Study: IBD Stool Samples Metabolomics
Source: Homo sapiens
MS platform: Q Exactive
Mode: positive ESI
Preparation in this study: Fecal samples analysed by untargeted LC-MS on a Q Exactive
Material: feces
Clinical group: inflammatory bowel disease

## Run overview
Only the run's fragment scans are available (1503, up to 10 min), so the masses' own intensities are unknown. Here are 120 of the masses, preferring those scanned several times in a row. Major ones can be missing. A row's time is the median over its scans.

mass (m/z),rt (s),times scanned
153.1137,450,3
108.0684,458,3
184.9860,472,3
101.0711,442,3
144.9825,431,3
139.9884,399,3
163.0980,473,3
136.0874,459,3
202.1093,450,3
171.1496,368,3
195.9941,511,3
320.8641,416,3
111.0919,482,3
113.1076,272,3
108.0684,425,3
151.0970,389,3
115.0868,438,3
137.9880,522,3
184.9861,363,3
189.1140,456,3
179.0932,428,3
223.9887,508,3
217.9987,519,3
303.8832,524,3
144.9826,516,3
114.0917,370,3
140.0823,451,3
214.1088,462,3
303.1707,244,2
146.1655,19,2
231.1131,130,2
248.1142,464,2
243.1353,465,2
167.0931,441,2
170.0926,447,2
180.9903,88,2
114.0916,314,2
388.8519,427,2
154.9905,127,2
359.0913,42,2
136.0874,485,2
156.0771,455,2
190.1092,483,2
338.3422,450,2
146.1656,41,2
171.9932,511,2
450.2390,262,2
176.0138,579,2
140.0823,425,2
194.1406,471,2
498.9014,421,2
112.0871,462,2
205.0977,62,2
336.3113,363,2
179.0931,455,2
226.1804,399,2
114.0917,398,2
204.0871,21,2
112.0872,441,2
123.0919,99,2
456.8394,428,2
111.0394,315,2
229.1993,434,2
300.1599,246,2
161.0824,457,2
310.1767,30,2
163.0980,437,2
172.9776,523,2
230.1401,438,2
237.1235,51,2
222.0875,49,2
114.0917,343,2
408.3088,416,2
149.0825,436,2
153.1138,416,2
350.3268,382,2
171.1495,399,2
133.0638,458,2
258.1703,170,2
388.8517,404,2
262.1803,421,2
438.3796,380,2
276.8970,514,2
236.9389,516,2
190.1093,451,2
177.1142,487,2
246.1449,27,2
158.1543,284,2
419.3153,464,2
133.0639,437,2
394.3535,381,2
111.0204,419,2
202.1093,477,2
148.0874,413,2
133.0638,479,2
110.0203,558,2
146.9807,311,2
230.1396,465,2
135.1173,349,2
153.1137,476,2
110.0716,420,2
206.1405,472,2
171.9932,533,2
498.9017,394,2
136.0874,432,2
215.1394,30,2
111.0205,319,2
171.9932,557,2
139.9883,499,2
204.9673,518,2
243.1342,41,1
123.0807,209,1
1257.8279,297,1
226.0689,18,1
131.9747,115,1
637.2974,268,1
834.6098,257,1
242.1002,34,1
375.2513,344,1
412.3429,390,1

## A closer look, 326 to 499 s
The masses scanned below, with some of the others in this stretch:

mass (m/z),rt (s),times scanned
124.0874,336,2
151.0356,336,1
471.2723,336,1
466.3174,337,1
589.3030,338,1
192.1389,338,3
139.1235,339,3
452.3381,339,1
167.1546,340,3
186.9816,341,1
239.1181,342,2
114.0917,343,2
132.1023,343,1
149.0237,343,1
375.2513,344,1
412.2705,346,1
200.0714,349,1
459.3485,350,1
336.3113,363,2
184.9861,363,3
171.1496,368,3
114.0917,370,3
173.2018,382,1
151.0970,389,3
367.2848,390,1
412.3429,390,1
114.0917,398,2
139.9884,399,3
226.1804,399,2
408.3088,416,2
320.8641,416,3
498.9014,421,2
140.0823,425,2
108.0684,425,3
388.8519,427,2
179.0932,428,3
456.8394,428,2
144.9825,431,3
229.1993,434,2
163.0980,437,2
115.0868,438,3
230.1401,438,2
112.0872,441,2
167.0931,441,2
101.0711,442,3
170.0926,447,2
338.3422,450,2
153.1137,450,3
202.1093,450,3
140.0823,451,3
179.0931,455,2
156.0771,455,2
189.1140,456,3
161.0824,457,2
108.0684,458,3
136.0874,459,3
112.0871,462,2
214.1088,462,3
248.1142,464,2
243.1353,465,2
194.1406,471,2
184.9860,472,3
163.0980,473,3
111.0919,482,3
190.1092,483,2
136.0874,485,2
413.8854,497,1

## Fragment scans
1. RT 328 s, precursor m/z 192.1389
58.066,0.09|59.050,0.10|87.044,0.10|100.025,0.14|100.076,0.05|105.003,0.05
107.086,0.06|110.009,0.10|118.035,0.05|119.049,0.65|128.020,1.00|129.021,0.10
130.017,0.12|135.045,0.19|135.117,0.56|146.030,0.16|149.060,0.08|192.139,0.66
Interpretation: Best ion formula, uncertain: C12H18NO+.

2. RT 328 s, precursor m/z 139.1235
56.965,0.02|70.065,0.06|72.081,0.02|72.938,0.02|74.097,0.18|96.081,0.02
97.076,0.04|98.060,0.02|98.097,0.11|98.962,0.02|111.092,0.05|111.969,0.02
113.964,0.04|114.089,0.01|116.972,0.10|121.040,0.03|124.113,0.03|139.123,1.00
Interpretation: Best ion formula, uncertain: C8H15N2+. The call may need more than this one scan. Estimated probability 0.73.
Peak assignments:
139.123 C8H15N2+ precursor
111.092 C6H11N2+ (loss of C2H4)
98.097 C6H12N+ (loss of C2H3N)
97.076 C5H9N2+ (loss of C3H6)
96.081 C6H10N+ (loss of C2H5N)
74.097 C4H12N+ (loss of C4H3N)
72.081 C4H10N+ (loss of C4H5N)
70.065 C4H8N+ (loss of C4H7N)

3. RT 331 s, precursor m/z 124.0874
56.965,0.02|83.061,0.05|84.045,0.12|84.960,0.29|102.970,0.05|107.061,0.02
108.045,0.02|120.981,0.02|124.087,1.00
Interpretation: Best ion formula, uncertain: C6H10N3+. The call may need more than this one scan.

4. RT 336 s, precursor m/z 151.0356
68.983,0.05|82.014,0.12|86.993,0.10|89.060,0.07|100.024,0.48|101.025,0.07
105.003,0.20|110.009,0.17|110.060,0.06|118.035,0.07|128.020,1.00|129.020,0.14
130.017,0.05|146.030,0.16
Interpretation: Likely magnesium adduct ion: MgC5H7N2O2+. Estimated probability 0.79.

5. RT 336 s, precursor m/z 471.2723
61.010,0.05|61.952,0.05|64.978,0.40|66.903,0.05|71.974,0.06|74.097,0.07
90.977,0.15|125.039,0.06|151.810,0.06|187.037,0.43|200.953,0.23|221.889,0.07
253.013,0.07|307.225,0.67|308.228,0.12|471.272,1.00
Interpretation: Best ion formula, uncertain: C26H40NaO6+.

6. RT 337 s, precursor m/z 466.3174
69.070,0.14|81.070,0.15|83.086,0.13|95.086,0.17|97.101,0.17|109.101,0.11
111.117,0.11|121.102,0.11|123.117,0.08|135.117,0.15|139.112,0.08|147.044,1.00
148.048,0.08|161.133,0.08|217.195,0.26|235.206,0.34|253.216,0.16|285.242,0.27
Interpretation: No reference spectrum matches. Candidate ion formulas, none certain: C26H44NO6+ 0.80. Under C26H44NO6+: peaks explained: 285.242 C17H33O3+, 253.216 C16H29O2+, 235.206 C16H27O+, 217.195 C16H25+, 161.133 C12H17+, 147.044 C9H7O2+, 139.112 C9H15O+, 135.117 C10H15+, 123.117 C9H15+, 121.102 C9H13+, 111.117 C8H15+, 109.101 C8H13+, 97.101 C7H13+, 95.086 C7H11+, 83.086 C6H11+, 81.070 C6H9+, 69.070 C5H9+.

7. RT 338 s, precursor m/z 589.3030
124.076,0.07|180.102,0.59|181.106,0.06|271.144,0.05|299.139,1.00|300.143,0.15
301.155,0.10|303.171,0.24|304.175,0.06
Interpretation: Tentatively C=CC1=C(C)C(Cc2[nH]c(Cc3[nH]c(C=C4NC(=O)C(C)=C4CC)c(C)c3CCC(=O)O)c(CCC(=O)O)c2C)NC1=O or a related isomer (C33H40N4O6, [M+H]+). Estimated probability 0.51. Class: Tetrapyrroles and derivatives.
Peak assignments:
303.171 C17H23N2O3+
301.155 C17H21N2O3+
299.139 C17H19N2O3+
271.144 C16H19N2O2+
180.102 C10H14NO2+
124.076 C7H10NO+

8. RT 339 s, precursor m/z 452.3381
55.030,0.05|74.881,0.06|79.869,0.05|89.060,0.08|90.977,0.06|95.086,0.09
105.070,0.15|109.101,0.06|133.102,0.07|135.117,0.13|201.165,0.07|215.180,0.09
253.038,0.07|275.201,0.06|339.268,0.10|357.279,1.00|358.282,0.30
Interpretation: C26H46NO5+; most likely C26H42O5 as [M+NH4]+. No structure assigned. Estimated probability 0.92.
Peak assignments:
357.279 C24H37O2+
339.268 C24H35O+
275.201 C18H27O2+ (loss of C8H19NO3)
215.180 C16H23+
201.165 C15H21+
135.117 C10H15+
133.102 C10H13+
109.101 C8H13+
105.070 C8H9+
95.086 C7H11+
Structure candidates for C26H42O5 [M+NH4]+, most likely first:
CC(=O)OC1CCC2(C)C(CCC3C2CC(O)C2(C)C(C(C)CCC(=O)O)CCC32)C1, p=0.25
CC(=O)OC1CCC2(C)C(C1)CC(O)C1C2CCC2(C)C(C(C)CCC(=O)O)CCC12, p=0.13
CC(=O)OC1CC2CC(O)CCC2(C)C2CCC3(C)C(C(C)CCC(=O)O)CCC3C12, p=0.13
CC(=O)OC1CC2C(CCC3CC(O)CCC32C)C2CCC(C(C)CCC(=O)O)C12C, p=0.07
not listed, p=0.42

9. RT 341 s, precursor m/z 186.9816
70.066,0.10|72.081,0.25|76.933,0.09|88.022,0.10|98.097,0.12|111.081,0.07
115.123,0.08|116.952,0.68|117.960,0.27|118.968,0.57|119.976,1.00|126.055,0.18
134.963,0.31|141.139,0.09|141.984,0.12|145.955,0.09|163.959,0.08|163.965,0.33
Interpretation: Reads as inorganic or metal-containing ion. A better scan would help confirm this. Estimated probability 0.78.

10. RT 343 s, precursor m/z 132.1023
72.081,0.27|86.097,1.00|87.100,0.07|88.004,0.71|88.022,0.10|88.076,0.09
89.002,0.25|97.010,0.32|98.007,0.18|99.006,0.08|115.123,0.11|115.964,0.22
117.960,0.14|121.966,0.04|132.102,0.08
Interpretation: C6H14NO2+; most likely C6H13NO2 as [M+H]+. No structure assigned. Much of the strong signal is not assigned to this ion.

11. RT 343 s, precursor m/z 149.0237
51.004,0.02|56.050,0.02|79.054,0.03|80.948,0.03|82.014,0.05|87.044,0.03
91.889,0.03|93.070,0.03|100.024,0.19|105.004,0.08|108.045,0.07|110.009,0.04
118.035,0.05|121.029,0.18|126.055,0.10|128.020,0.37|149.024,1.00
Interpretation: Composition C8H5O3+; not identified further. A better scan would help confirm this.

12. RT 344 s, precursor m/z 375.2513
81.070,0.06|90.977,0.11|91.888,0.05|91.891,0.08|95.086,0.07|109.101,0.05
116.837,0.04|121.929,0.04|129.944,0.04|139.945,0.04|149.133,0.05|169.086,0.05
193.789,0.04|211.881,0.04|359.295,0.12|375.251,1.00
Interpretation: Best ion formula, uncertain: C21H36NaO4+. This ion alone may not settle the call.

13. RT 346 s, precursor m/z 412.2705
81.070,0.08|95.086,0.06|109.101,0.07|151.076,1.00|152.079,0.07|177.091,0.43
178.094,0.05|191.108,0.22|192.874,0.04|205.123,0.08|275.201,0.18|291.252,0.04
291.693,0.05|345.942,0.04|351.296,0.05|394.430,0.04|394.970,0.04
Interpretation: [M+NH4]+ of C22H34O6; probably CCCCCC(CC(CCc1ccc(OC)c(OC)c1)OC(C)=O)OC(C)=O or a near isomer. Estimated probability 0.74.
Peak assignments:
275.201 C18H27O2+ (loss of C4H11NO4)
205.123 C13H17O2+
191.108 C12H15O2+
177.091 C11H13O2+
151.076 C9H11O2+
109.101 C8H13+
95.086 C7H11+
81.070 C6H9+

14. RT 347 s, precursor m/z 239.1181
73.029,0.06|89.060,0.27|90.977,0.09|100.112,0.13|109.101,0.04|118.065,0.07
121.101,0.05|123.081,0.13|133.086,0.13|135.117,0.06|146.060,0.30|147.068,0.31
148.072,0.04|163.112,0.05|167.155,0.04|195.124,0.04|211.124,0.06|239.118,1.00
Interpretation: Best ion formula, uncertain: C15H15N2O+. A better scan would help confirm this.

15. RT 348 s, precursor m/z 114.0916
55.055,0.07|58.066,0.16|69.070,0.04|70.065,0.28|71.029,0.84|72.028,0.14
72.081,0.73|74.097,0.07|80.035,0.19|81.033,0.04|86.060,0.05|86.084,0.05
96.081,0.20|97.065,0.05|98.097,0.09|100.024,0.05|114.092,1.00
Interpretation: C6H12NO+; most likely C6H11NO as [M+H]+. No structure assigned. Estimated probability 0.72.
Peak assignments:
114.092 C6H12NO+ precursor
97.065 C6H9O+ (loss of NH3)
96.081 C6H10N+ (loss of H2O)
86.060 C4H8NO+ (loss of C2H4)
72.081 C4H10N+ (loss of C2H2O)
70.065 C4H8N+ (loss of C2H4O)
69.070 C5H9+ (loss of CH3NO)
58.066 C3H8N+ (loss of C3H4O)
55.055 C4H7+ (loss of C2H5NO)

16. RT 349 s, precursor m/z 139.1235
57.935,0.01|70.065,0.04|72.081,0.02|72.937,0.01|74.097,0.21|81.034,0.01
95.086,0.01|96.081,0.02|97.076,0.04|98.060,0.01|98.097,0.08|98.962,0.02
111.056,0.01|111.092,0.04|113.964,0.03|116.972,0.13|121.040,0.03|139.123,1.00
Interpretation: Best ion formula, uncertain: C8H15N2+. A better scan would help confirm this. Estimated probability 0.72.
Peak assignments:
139.123 C8H15N2+ precursor
111.092 C6H11N2+ (loss of C2H4)
98.097 C6H12N+ (loss of C2H3N)
97.076 C5H9N2+ (loss of C3H6)
96.081 C6H10N+ (loss of C2H5N)
95.086 C7H11+ (loss of CH4N2)
74.097 C4H12N+ (loss of C4H3N)
72.081 C4H10N+ (loss of C4H5N)
70.065 C4H8N+ (loss of C4H7N)

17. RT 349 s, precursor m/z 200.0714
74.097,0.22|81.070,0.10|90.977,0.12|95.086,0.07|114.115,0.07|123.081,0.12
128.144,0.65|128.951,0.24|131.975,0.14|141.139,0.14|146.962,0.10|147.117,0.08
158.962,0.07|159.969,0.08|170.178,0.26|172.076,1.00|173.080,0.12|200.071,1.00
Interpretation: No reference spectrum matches. No confident formula. Precursor loses CO to 172.076. Low-mass fragments fit 123.081 C8H11O+.

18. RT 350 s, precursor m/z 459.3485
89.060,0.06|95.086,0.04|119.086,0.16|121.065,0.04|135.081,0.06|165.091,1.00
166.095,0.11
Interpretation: Best ion formula, uncertain: C29H47O4+. Estimated probability 0.85.
Peak assignments:
165.091 C10H13O2+
135.081 C9H11O+
121.065 C8H9O+
119.086 C9H11+
95.086 C7H11+

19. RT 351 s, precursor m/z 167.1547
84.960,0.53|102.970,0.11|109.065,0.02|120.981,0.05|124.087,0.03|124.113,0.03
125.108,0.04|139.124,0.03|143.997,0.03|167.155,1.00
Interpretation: Best ion formula, uncertain: C10H19N2+. The call may need more than this one scan.

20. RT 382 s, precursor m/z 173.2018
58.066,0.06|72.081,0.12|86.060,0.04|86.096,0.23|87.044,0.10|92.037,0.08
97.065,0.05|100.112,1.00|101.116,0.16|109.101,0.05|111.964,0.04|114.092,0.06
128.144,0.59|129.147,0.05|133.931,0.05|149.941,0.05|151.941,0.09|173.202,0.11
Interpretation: C10H25N2+; most likely C10H24N2 as [M+H]+. No structure assigned. Estimated probability 0.97.
Peak assignments:
173.202 C10H25N2+ precursor
128.144 C8H18N+ (loss of C2H7N)
100.112 C6H14N+ (loss of C4H11N)
86.096 C5H12N+ (loss of C5H13N)
72.081 C4H10N+ (loss of C6H15N)
58.066 C3H8N+ (loss of C7H17N)
Structure candidates for C10H24N2 [M+H]+, most likely first:
1-N,1-N,3-N-triethylbutane-1,3-diamine, CCNC(C)CCN(CC)CC, p=0.14
not listed, p=0.86

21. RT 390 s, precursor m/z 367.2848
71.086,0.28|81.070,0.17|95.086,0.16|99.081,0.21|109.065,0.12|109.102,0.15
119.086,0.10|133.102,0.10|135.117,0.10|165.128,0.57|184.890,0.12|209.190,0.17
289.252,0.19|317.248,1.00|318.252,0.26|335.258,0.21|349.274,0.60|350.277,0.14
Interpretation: Composition C22H39O4+; not identified further. Estimated probability 0.99.
Peak assignments:
349.274 C22H37O3+ (loss of H2O)
335.258 C21H35O3+ (loss of CH4O)
317.248 C21H33O2+
289.252 C20H33O+ (loss of C2H6O3)
209.190 C14H25O+ (loss of C8H14O3)
165.128 C11H17O+
135.117 C10H15+
133.102 C10H13+
119.086 C9H11+
109.102 C8H13+
109.065 C7H9O+
99.081 C6H11O+
95.086 C7H11+
81.070 C6H9+
71.086 C5H11+

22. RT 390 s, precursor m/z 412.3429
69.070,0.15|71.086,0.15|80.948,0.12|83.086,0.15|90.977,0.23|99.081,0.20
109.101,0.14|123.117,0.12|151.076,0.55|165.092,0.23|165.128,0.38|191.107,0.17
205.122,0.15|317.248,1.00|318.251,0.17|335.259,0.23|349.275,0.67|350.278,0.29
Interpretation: Best ion formula, uncertain: C24H46NO4+. Estimated probability 0.81.
Peak assignments:
349.275 C22H37O3+
335.259 C21H35O3+
317.248 C21H33O2+
205.122 C13H17O2+
191.107 C12H15O2+
165.128 C11H17O+
165.092 C10H13O2+
151.076 C9H11O2+
123.117 C9H15+
109.101 C8H13+
99.081 C6H11O+
83.086 C6H11+
71.086 C5H11+
69.070 C5H9+

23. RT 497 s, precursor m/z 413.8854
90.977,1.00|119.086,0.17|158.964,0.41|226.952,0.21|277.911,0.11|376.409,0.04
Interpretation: Reads as inorganic or metal-containing ion. Estimated probability 0.80.

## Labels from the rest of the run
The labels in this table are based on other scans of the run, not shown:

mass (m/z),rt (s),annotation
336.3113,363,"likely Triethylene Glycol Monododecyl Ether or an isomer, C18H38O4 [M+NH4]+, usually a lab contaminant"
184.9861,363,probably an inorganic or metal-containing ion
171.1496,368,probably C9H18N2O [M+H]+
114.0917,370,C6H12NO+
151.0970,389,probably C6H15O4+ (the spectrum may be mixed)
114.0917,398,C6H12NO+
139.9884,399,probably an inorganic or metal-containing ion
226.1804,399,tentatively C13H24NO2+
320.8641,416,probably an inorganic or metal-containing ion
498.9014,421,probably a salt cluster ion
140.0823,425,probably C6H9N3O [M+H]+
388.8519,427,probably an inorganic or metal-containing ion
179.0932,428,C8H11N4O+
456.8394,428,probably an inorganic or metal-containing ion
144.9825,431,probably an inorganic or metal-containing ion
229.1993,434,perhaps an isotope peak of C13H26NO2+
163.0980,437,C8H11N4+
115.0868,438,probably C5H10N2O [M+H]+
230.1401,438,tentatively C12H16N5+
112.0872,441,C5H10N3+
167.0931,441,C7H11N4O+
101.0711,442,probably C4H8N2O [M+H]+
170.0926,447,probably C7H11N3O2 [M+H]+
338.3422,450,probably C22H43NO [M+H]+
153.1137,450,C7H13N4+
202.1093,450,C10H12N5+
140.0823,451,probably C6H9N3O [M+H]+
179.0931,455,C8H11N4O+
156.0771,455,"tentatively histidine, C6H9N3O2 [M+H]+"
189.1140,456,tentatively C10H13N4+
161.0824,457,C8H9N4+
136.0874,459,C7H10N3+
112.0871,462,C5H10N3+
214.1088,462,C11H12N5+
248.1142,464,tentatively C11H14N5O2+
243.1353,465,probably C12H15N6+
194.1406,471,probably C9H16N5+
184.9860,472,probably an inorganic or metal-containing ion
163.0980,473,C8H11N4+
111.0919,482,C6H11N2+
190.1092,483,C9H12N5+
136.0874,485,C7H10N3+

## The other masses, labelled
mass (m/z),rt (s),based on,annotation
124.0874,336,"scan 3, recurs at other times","tentatively C6H10N3+ (perhaps background, or a peak's tail)"
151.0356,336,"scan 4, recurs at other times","probably a magnesium adduct ion (perhaps background, or a peak's tail)"
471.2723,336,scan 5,tentatively C26H40NaO6+
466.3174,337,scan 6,unknown
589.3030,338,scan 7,"tentatively C=CC1=C(C)C(Cc2[nH]c(Cc3[nH]c(C=C4NC(=O)C(C)=C4CC)c(C)c3CCC(=O)O)c(CCC(=O)O)c2C)NC1=O or an isomer, C33H40N4O6 [M+H]+"
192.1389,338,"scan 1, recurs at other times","tentatively C12H18NO+ (perhaps background, or a peak's tail)"
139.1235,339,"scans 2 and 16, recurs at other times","tentatively C8H15N2+ (perhaps background, or a peak's tail)"
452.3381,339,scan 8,probably C26H42O5 [M+NH4]+
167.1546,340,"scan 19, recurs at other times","tentatively C10H19N2+ (perhaps background, or a peak's tail)"
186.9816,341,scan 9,probably an inorganic or metal-containing ion
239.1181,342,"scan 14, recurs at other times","tentatively C15H15N2O+ (perhaps background, or a peak's tail)"
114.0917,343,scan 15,probably C6H11NO [M+H]+
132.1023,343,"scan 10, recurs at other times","probably C6H13NO2 [M+H]+ (the spectrum may be mixed) (perhaps background, or a peak's tail)"
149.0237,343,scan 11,probably C8H5O3+
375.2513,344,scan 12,tentatively C21H36NaO4+
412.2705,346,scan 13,"likely CCCCCC(CC(CCc1ccc(OC)c(OC)c1)OC(C)=O)OC(C)=O or an isomer, C22H34O6 [M+NH4]+"
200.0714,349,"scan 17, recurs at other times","unknown (perhaps background, or a peak's tail)"
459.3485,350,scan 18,tentatively C29H47O4+
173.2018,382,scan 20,probably C10H24N2 [M+H]+
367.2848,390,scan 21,C22H39O4+
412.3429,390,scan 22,tentatively C24H46NO4+
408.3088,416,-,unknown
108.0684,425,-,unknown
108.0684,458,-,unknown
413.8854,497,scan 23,probably an inorganic or metal-containing ion